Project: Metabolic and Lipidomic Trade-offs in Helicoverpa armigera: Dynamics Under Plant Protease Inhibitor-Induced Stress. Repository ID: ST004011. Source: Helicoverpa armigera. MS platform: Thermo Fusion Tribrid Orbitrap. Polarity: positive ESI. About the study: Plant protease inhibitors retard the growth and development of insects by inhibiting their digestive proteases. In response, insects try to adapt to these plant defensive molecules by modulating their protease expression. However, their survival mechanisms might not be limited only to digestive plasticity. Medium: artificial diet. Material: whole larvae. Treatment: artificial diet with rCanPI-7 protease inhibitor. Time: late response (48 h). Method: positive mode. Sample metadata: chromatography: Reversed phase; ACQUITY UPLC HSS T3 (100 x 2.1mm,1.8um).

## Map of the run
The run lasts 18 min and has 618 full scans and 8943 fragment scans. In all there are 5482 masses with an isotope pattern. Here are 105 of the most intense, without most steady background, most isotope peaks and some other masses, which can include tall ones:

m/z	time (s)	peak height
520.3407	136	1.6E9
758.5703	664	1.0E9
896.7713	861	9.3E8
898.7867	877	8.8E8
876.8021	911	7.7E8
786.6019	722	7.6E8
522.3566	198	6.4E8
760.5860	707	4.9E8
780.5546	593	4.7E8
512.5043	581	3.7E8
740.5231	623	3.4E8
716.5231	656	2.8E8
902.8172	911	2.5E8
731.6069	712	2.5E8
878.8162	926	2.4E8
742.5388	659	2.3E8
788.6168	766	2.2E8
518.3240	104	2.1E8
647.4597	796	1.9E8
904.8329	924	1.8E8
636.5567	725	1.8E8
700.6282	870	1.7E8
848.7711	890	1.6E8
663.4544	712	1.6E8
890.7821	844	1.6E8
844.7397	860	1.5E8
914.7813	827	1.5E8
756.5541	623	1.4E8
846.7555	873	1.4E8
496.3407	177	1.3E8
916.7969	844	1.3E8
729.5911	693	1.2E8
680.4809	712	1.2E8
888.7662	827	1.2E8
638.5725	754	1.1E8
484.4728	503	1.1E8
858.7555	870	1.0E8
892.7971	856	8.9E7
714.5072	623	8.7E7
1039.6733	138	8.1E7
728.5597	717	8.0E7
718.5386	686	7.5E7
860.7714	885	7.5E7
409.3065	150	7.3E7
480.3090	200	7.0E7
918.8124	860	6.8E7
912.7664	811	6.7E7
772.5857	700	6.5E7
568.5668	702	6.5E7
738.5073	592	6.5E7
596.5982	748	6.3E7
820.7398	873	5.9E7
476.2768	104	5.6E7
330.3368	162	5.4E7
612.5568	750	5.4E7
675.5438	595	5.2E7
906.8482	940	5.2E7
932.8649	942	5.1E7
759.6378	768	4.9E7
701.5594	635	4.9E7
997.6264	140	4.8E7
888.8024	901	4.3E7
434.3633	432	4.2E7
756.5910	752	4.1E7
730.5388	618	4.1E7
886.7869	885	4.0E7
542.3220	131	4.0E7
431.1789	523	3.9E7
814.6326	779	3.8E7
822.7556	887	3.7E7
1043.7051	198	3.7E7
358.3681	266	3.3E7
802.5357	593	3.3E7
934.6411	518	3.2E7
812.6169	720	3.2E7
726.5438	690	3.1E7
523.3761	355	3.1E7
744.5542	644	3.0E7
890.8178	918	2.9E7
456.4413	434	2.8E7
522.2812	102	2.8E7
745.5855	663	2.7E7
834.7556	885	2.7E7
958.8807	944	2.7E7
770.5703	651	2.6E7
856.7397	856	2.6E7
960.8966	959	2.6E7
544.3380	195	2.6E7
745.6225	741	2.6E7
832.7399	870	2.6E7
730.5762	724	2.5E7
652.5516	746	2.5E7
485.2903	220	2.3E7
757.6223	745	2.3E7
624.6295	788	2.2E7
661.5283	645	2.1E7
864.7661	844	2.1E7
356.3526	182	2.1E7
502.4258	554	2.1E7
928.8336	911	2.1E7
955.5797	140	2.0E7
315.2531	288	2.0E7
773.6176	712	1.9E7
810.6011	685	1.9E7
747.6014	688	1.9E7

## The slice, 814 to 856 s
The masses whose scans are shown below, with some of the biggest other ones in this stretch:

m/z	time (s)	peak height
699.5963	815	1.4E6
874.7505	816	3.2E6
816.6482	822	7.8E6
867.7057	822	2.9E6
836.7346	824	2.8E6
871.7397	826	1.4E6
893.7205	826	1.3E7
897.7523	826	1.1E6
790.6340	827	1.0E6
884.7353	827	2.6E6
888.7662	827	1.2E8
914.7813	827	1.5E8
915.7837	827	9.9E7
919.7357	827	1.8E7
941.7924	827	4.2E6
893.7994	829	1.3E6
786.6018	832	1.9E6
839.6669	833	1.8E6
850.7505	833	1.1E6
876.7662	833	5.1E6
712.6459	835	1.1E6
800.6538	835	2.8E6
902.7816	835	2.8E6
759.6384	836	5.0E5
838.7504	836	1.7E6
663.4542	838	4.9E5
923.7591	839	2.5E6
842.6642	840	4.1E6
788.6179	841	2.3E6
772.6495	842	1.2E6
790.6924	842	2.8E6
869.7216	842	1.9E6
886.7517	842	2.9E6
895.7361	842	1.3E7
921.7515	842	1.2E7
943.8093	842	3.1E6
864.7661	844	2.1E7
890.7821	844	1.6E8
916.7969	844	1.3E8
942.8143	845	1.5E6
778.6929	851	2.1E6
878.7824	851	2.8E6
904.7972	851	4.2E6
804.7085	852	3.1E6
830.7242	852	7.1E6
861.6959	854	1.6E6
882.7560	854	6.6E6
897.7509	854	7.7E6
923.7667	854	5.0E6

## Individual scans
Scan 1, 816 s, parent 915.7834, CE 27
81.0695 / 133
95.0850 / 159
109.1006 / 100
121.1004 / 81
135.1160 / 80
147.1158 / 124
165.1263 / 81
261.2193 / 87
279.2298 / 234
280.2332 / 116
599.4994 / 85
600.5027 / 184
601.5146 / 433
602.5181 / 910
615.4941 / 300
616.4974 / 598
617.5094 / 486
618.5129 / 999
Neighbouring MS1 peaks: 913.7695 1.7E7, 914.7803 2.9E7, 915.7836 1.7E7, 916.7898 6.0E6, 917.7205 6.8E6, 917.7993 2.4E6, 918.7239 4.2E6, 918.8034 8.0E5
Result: Composition C57H104NO7+; not identified further. What was isolated is the M+1 isotope of that ion.

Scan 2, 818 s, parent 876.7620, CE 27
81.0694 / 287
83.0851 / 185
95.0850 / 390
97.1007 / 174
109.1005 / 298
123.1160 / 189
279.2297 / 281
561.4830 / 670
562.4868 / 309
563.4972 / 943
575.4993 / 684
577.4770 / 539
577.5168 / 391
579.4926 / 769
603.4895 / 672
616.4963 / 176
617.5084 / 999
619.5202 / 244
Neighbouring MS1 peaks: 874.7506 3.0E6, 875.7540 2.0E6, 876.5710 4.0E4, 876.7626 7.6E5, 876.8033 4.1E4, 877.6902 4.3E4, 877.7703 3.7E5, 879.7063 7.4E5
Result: Tentative composition C54H102NO7+.
Annotated peaks:
81.0694: C6H9+
83.0851: C6H11+
95.0850: C7H11+
97.1007: C7H13+
109.1005: C8H13+
123.1160: C9H15+
279.2297: C18H31O2+
561.4830: C36H65O4+
575.4993: C37H67O4+
577.4770: C36H65O5+
577.5168: C37H69O4+
579.4926: C36H67O5+
617.5084: C39H69O5+

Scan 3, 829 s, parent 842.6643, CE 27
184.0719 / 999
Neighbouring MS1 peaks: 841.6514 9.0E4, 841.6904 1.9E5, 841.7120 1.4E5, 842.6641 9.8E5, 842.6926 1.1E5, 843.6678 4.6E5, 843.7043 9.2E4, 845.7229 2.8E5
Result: C48H93NO8P+; most likely C48H92NO8P as [M+H]+. No structure assigned. Estimated probability 1.00. Likely class: Glycerophospholipids.
Annotated peaks:
184.0719: C5H15NO4P+

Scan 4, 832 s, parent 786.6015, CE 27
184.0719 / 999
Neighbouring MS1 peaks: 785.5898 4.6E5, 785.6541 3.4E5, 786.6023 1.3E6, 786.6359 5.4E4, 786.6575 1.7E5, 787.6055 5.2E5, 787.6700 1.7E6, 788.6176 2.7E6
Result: Composition C44H85NO8P+; not identified further. Estimated probability 1.00. Likely class: Glycerophospholipids.
Annotated peaks:
184.0719: C5H15NO4P+

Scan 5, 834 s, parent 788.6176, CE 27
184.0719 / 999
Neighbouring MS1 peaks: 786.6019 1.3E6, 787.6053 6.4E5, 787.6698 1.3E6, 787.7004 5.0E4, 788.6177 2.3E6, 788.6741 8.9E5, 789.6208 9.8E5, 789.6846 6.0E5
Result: PC 36:1, C44H86NO8P, [M+H]+; phosphatidylcholine by its class-specific fragments.
Annotated peaks:
184.0719: C5H15NO4P+

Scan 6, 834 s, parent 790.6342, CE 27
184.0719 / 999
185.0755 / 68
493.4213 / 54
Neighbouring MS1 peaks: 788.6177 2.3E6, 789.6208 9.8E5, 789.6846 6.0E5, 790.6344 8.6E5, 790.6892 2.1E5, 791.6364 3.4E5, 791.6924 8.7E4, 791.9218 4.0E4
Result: [M+H]+ of PC 36:0, C44H88NO8P (rule-based lipid annotation). Sum composition; the individual chains are not resolved.
Annotated peaks:
184.0719: C5H15NO4P+
493.4213: C31H57O4+

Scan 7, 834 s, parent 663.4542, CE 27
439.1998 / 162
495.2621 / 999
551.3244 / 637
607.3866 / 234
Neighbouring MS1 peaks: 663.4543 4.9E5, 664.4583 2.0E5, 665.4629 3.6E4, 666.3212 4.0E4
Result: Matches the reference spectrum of Tris(2,4-di-tert-butylphenyl)phosphate. Formula C42H63O4P, ion [M+H]+, structure C(C)(C)(C)c1cc(C(C)(C)C)ccc1OP(=O)(Oc1ccc(C(C)(C)C)cc1C(C)(C)C)Oc1ccc(C(C)(C)C)cc1C(C)(C)C. Stereochemistry is not determined. Belongs to Organic acids and derivatives / Organic phosphoric acids and derivatives.
Annotated peaks:
439.1998: C26H32O4P+
495.2621: C30H40O4P+
551.3244: C34H48O4P+
607.3866: C38H56O4P+ (C4H8 lost)

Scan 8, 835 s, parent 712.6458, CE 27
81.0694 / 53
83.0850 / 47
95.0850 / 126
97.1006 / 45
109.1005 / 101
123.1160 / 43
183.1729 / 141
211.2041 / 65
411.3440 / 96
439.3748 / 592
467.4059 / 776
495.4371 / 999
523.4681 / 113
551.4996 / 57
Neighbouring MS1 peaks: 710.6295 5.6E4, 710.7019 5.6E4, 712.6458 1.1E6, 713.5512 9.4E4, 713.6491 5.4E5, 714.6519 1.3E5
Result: Level 3: TG 40:0 | C43H82O6 | [M+NH4]+.
Annotated peaks:
81.0694: C6H9+
83.0850: C6H11+
95.0850: C7H11+
97.1006: C7H13+
109.1005: C8H13+
123.1160: C9H15+
183.1729: C12H23O+
211.2041: C14H27O+
411.3440: C25H47O4+
439.3748: C27H51O4+
467.4059: C29H55O4+
495.4371: C31H59O4+
523.4681: C33H63O4+
551.4996: C35H67O4+

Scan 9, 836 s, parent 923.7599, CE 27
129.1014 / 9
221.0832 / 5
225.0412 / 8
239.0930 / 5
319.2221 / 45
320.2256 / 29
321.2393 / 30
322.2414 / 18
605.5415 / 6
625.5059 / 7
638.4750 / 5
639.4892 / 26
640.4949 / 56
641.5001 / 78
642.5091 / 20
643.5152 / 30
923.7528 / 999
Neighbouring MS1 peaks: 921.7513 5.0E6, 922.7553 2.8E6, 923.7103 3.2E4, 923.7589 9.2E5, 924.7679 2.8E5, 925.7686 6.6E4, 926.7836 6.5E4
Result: Composition C61H99N2O4+; not identified further. This ion alone may not settle the call. Estimated probability 0.91.
Annotated peaks:
129.1014: C6H13N2O+
321.2393: C20H33O3+
625.5059: C43H65N2O+
640.4949: C43H64N2O2+•
641.5001: C43H65N2O2+
642.5091: C43H66N2O2+•
643.5152: C43H67N2O2+
923.7528: C61H99N2O4+ (precursor)

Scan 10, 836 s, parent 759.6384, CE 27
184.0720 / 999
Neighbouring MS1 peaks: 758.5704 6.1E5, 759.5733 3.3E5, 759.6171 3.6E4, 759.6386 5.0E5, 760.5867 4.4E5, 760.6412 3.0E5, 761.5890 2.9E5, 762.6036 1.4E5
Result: Lipid SM 38:1;O2 (C43H87N2O6P, [M+H]+); chains and positions are not fixed. Estimated probability 1.00.
Annotated peaks:
184.0720: C5H15NO4P+

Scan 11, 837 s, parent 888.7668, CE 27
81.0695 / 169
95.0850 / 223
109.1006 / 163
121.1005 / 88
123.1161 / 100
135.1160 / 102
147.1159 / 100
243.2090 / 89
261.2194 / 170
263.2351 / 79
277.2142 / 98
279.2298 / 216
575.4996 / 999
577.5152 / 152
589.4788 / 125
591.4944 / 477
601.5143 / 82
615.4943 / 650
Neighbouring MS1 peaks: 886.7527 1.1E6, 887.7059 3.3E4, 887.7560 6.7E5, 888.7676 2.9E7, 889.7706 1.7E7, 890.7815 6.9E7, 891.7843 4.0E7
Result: Tentative composition C55H102NO7+.
Annotated peaks:
81.0695: C6H9+
95.0850: C7H11+
109.1006: C8H13+
121.1005: C9H13+
123.1161: C9H15+
135.1160: C10H15+
147.1159: C11H15+
243.2090: C18H27+
261.2194: C18H29O+
263.2351: C18H31O+
277.2142: C18H29O2+
279.2298: C18H31O2+
575.4996: C37H67O4+
577.5152: C37H69O4+
589.4788: C37H65O5+
591.4944: C37H67O5+
601.5143: C39H69O4+
615.4943: C39H67O5+

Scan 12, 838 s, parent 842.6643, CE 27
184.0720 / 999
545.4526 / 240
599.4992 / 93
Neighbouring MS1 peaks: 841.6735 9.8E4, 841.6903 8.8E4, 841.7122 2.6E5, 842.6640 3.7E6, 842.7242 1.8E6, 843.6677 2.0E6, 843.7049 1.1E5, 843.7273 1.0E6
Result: Fragments are those of a phosphatidylcholine. Mass fits PC 40:2, C48H92NO8P, as [M+H]+.
Annotated peaks:
184.0720: C5H15NO4P+
545.4526: C35H61O4+

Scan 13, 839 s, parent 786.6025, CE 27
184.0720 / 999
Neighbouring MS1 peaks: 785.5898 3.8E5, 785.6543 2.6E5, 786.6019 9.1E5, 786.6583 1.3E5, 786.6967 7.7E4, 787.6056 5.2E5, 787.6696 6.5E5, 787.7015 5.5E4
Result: Composition C44H85NO8P+; not identified further. Estimated probability 1.00. Likely class: Glycerophospholipids.
Annotated peaks:
184.0720: C5H15NO4P+

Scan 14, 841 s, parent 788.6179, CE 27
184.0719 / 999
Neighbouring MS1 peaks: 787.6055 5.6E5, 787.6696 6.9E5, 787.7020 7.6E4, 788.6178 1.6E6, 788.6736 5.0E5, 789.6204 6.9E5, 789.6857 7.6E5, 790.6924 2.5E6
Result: C44H87NO8P+; most likely C44H86NO8P as [M+H]+. No structure assigned. Estimated probability 0.99. Likely class: Glycerophospholipids.
Annotated peaks:
184.0719: C5H15NO4P+

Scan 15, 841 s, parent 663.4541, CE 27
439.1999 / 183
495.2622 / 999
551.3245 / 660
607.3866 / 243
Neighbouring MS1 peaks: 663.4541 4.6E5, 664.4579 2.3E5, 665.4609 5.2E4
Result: [M+H]+ of Tris(2,4-di-tert-butylphenyl)phosphate (C42H63O4P); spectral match. CC(C)(C)c1ccc(OP(=O)(Oc2ccc(C(C)(C)C)cc2C(C)(C)C)Oc2ccc(C(C)(C)C)cc2C(C)(C)C)c(C(C)(C)C)c1. Belongs to Organic acids and derivatives / Organic phosphoric acids and derivatives.
Annotated peaks:
439.1999: C26H32O4P+
495.2622: C30H40O4P+
551.3245: C34H48O4P+
607.3866: C38H56O4P+ (C4H8 lost)

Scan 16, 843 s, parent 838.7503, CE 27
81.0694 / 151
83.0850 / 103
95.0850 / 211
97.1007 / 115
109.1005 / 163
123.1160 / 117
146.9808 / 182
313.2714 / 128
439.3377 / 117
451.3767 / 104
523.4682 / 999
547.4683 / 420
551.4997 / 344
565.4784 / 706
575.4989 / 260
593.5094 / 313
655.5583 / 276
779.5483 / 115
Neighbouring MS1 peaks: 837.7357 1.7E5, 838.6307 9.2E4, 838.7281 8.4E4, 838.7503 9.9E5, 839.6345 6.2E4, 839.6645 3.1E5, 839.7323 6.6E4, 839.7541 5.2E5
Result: Composition C51H100NO7+; not identified further. Estimated probability 0.95. Likely class: Glycerolipids.
Annotated peaks:
81.0694: C6H9+
83.0850: C6H11+
95.0850: C7H11+
97.1007: C7H13+
109.1005: C8H13+
123.1160: C9H15+
313.2714: C19H37O3+
439.3377: C26H47O5+
451.3767: C28H51O4+
523.4682: C33H63O4+
551.4997: C35H67O4+
565.4784: C35H65O5+
593.5094: C37H69O5+

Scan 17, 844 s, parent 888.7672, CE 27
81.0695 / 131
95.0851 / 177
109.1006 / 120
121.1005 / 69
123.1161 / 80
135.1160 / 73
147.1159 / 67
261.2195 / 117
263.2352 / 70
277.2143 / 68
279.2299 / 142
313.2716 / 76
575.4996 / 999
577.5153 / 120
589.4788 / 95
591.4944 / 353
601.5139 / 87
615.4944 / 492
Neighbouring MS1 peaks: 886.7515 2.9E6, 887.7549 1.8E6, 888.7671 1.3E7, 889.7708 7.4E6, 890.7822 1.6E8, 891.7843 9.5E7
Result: Tentative composition C55H102NO7+.
Annotated peaks:
81.0695: C6H9+
95.0851: C7H11+
109.1006: C8H13+
121.1005: C9H13+
123.1161: C9H15+
135.1160: C10H15+
147.1159: C11H15+
261.2195: C18H29O+
263.2352: C18H31O+
277.2143: C18H29O2+
279.2299: C18H31O2+
313.2716: C19H37O3+
575.4996: C37H67O4+
577.5153: C37H69O4+
589.4788: C37H65O5+
591.4944: C37H67O5+
601.5139: C39H69O4+
615.4944: C39H67O5+

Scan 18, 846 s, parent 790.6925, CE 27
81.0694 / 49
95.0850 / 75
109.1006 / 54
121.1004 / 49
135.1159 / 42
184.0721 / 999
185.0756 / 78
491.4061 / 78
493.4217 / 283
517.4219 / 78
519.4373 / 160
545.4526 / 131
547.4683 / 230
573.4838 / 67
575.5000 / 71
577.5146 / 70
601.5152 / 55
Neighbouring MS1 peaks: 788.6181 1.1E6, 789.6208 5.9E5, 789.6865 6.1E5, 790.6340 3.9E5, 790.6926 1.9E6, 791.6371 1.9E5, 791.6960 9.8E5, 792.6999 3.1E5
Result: Lipid: TG 46:3 (C49H88O6, [M+NH4]+). Sum composition; the individual chains are not resolved.
Annotated peaks:
81.0694: C6H9+
95.0850: C7H11+
109.1006: C8H13+
121.1004: C9H13+
135.1159: C10H15+
491.4061: C31H55O4+
493.4217: C31H57O4+
517.4219: C33H57O4+
519.4373: C33H59O4+
545.4526: C35H61O4+
547.4683: C35H63O4+
573.4838: C37H65O4+
575.5000: C37H67O4+
577.5146: C37H69O4+
601.5152: C39H69O4+

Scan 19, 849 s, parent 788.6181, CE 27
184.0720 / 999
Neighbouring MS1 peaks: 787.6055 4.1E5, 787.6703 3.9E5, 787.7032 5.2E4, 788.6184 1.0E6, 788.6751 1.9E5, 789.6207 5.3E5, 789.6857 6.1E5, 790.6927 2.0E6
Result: C44H87NO8P+; most likely C44H86NO8P as [M+H]+. No structure assigned. Estimated probability 0.99. Likely class: Glycerophospholipids.
Annotated peaks:
184.0720: C5H15NO4P+

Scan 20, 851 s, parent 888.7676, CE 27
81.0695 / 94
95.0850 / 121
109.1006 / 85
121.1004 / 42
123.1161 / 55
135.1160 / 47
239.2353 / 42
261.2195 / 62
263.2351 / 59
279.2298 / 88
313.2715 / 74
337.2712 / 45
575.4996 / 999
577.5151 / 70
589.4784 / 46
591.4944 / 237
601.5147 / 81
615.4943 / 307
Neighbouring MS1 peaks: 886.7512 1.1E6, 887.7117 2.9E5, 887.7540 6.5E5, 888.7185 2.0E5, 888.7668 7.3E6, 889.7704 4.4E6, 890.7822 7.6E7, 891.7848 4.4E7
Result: Tentative composition C55H102NO7+.
Annotated peaks:
81.0695: C6H9+
95.0850: C7H11+
109.1006: C8H13+
121.1004: C9H13+
123.1161: C9H15+
135.1160: C10H15+
239.2353: C16H31O+
261.2195: C18H29O+
263.2351: C18H31O+
279.2298: C18H31O2+
313.2715: C19H37O3+
337.2712: C21H37O3+
575.4996: C37H67O4+
577.5151: C37H69O4+
589.4784: C37H65O5+
591.4944: C37H67O5+
601.5147: C39H69O4+
615.4943: C39H67O5+

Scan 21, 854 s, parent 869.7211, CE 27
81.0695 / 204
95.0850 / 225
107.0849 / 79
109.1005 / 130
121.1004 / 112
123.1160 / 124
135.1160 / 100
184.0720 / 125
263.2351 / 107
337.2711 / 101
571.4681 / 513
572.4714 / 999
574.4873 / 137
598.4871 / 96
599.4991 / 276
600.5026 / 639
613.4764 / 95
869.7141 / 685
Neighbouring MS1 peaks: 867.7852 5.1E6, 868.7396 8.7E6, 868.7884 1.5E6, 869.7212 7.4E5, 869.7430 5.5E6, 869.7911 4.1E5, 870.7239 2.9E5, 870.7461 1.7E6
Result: Composition C53H98NaO7+; not identified further. Estimated probability 0.97. Likely class: Glycerolipids. This ion alone may not settle the call. The spectrum may be mixed.
Annotated peaks:
81.0695: C6H9+
95.0850: C7H11+
107.0849: C8H11+
109.1005: C8H13+
121.1004: C9H13+
123.1160: C9H15+
135.1160: C10H15+
263.2351: C18H31O+
337.2711: C21H37O3+
613.4764: C37H66NaO5+
869.7141: C53H98NaO7+ (precursor)

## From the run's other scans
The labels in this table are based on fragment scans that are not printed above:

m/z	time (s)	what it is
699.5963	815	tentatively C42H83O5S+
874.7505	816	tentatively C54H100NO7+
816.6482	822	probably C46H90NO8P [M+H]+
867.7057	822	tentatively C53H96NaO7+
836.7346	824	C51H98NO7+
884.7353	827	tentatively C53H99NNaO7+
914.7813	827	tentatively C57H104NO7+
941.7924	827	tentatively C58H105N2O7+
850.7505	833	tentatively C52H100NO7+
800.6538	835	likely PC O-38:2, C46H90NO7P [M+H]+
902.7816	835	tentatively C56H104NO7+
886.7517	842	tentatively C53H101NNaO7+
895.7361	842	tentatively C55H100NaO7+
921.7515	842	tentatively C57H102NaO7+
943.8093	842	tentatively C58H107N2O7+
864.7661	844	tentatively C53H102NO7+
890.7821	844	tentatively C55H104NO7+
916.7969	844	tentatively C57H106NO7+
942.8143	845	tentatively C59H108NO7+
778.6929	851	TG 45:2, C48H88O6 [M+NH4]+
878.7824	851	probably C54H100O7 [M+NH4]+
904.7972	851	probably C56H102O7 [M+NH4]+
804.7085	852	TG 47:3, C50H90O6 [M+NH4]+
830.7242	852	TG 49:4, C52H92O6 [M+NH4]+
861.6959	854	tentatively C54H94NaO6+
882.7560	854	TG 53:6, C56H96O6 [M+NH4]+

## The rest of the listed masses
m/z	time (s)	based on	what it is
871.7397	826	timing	probably [M+H]+ of the molecule that gives 888.7662 (tentatively C55H98O7)
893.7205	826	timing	probably [M+Na]+ of the molecule that gives 888.7662 (tentatively C55H98O7)
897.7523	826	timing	probably [M+H]+ of the molecule that gives 914.7813 (tentatively C57H100O7)
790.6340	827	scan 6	PC 36:0, C44H88NO8P [M+H]+
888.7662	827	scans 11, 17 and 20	tentatively C55H102NO7+, which with 871.7397 and 893.7205 fits [M+NH4]+ of C55H98O7
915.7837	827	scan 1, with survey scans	probably an isotope peak of 914.7813
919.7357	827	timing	probably [M+Na]+ of the molecule that gives 914.7813 (tentatively C57H100O7)
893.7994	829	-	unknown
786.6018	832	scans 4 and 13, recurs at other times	C44H85NO8P+ (perhaps background, or a peak's tail)
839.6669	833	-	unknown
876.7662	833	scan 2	tentatively C54H102NO7+
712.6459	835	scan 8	TG 40:0, C43H82O6 [M+NH4]+
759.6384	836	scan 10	SM 38:1;O2, C43H87N2O6P [M+H]+
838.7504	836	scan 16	C51H100NO7+
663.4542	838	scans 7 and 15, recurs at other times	putatively Tris(2,4-di-tert-butylphenyl)phosphate, C42H63O4P [M+H]+, usually a lab contaminant (perhaps background, or a peak's tail)
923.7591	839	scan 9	probably C61H99N2O4+
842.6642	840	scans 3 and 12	PC 40:2, C48H92NO8P [M+H]+
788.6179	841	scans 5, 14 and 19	PC 36:1, C44H86NO8P [M+H]+
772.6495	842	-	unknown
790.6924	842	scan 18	TG 46:3, C49H88O6 [M+NH4]+
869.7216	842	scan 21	probably C53H98NaO7+ (the spectrum may be mixed)
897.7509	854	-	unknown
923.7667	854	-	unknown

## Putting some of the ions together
- At 827 s, 3 masses probably come from one molecule, C55H98O7: 888.7662 [M+NH4]+, 871.7397 [M+H]+ and 893.7205 [M+Na]+.
- At 827 s, 3 masses probably come from one molecule, C57H100O7: 914.7813 [M+NH4]+, 897.7523 [M+H]+ and 919.7357 [M+Na]+.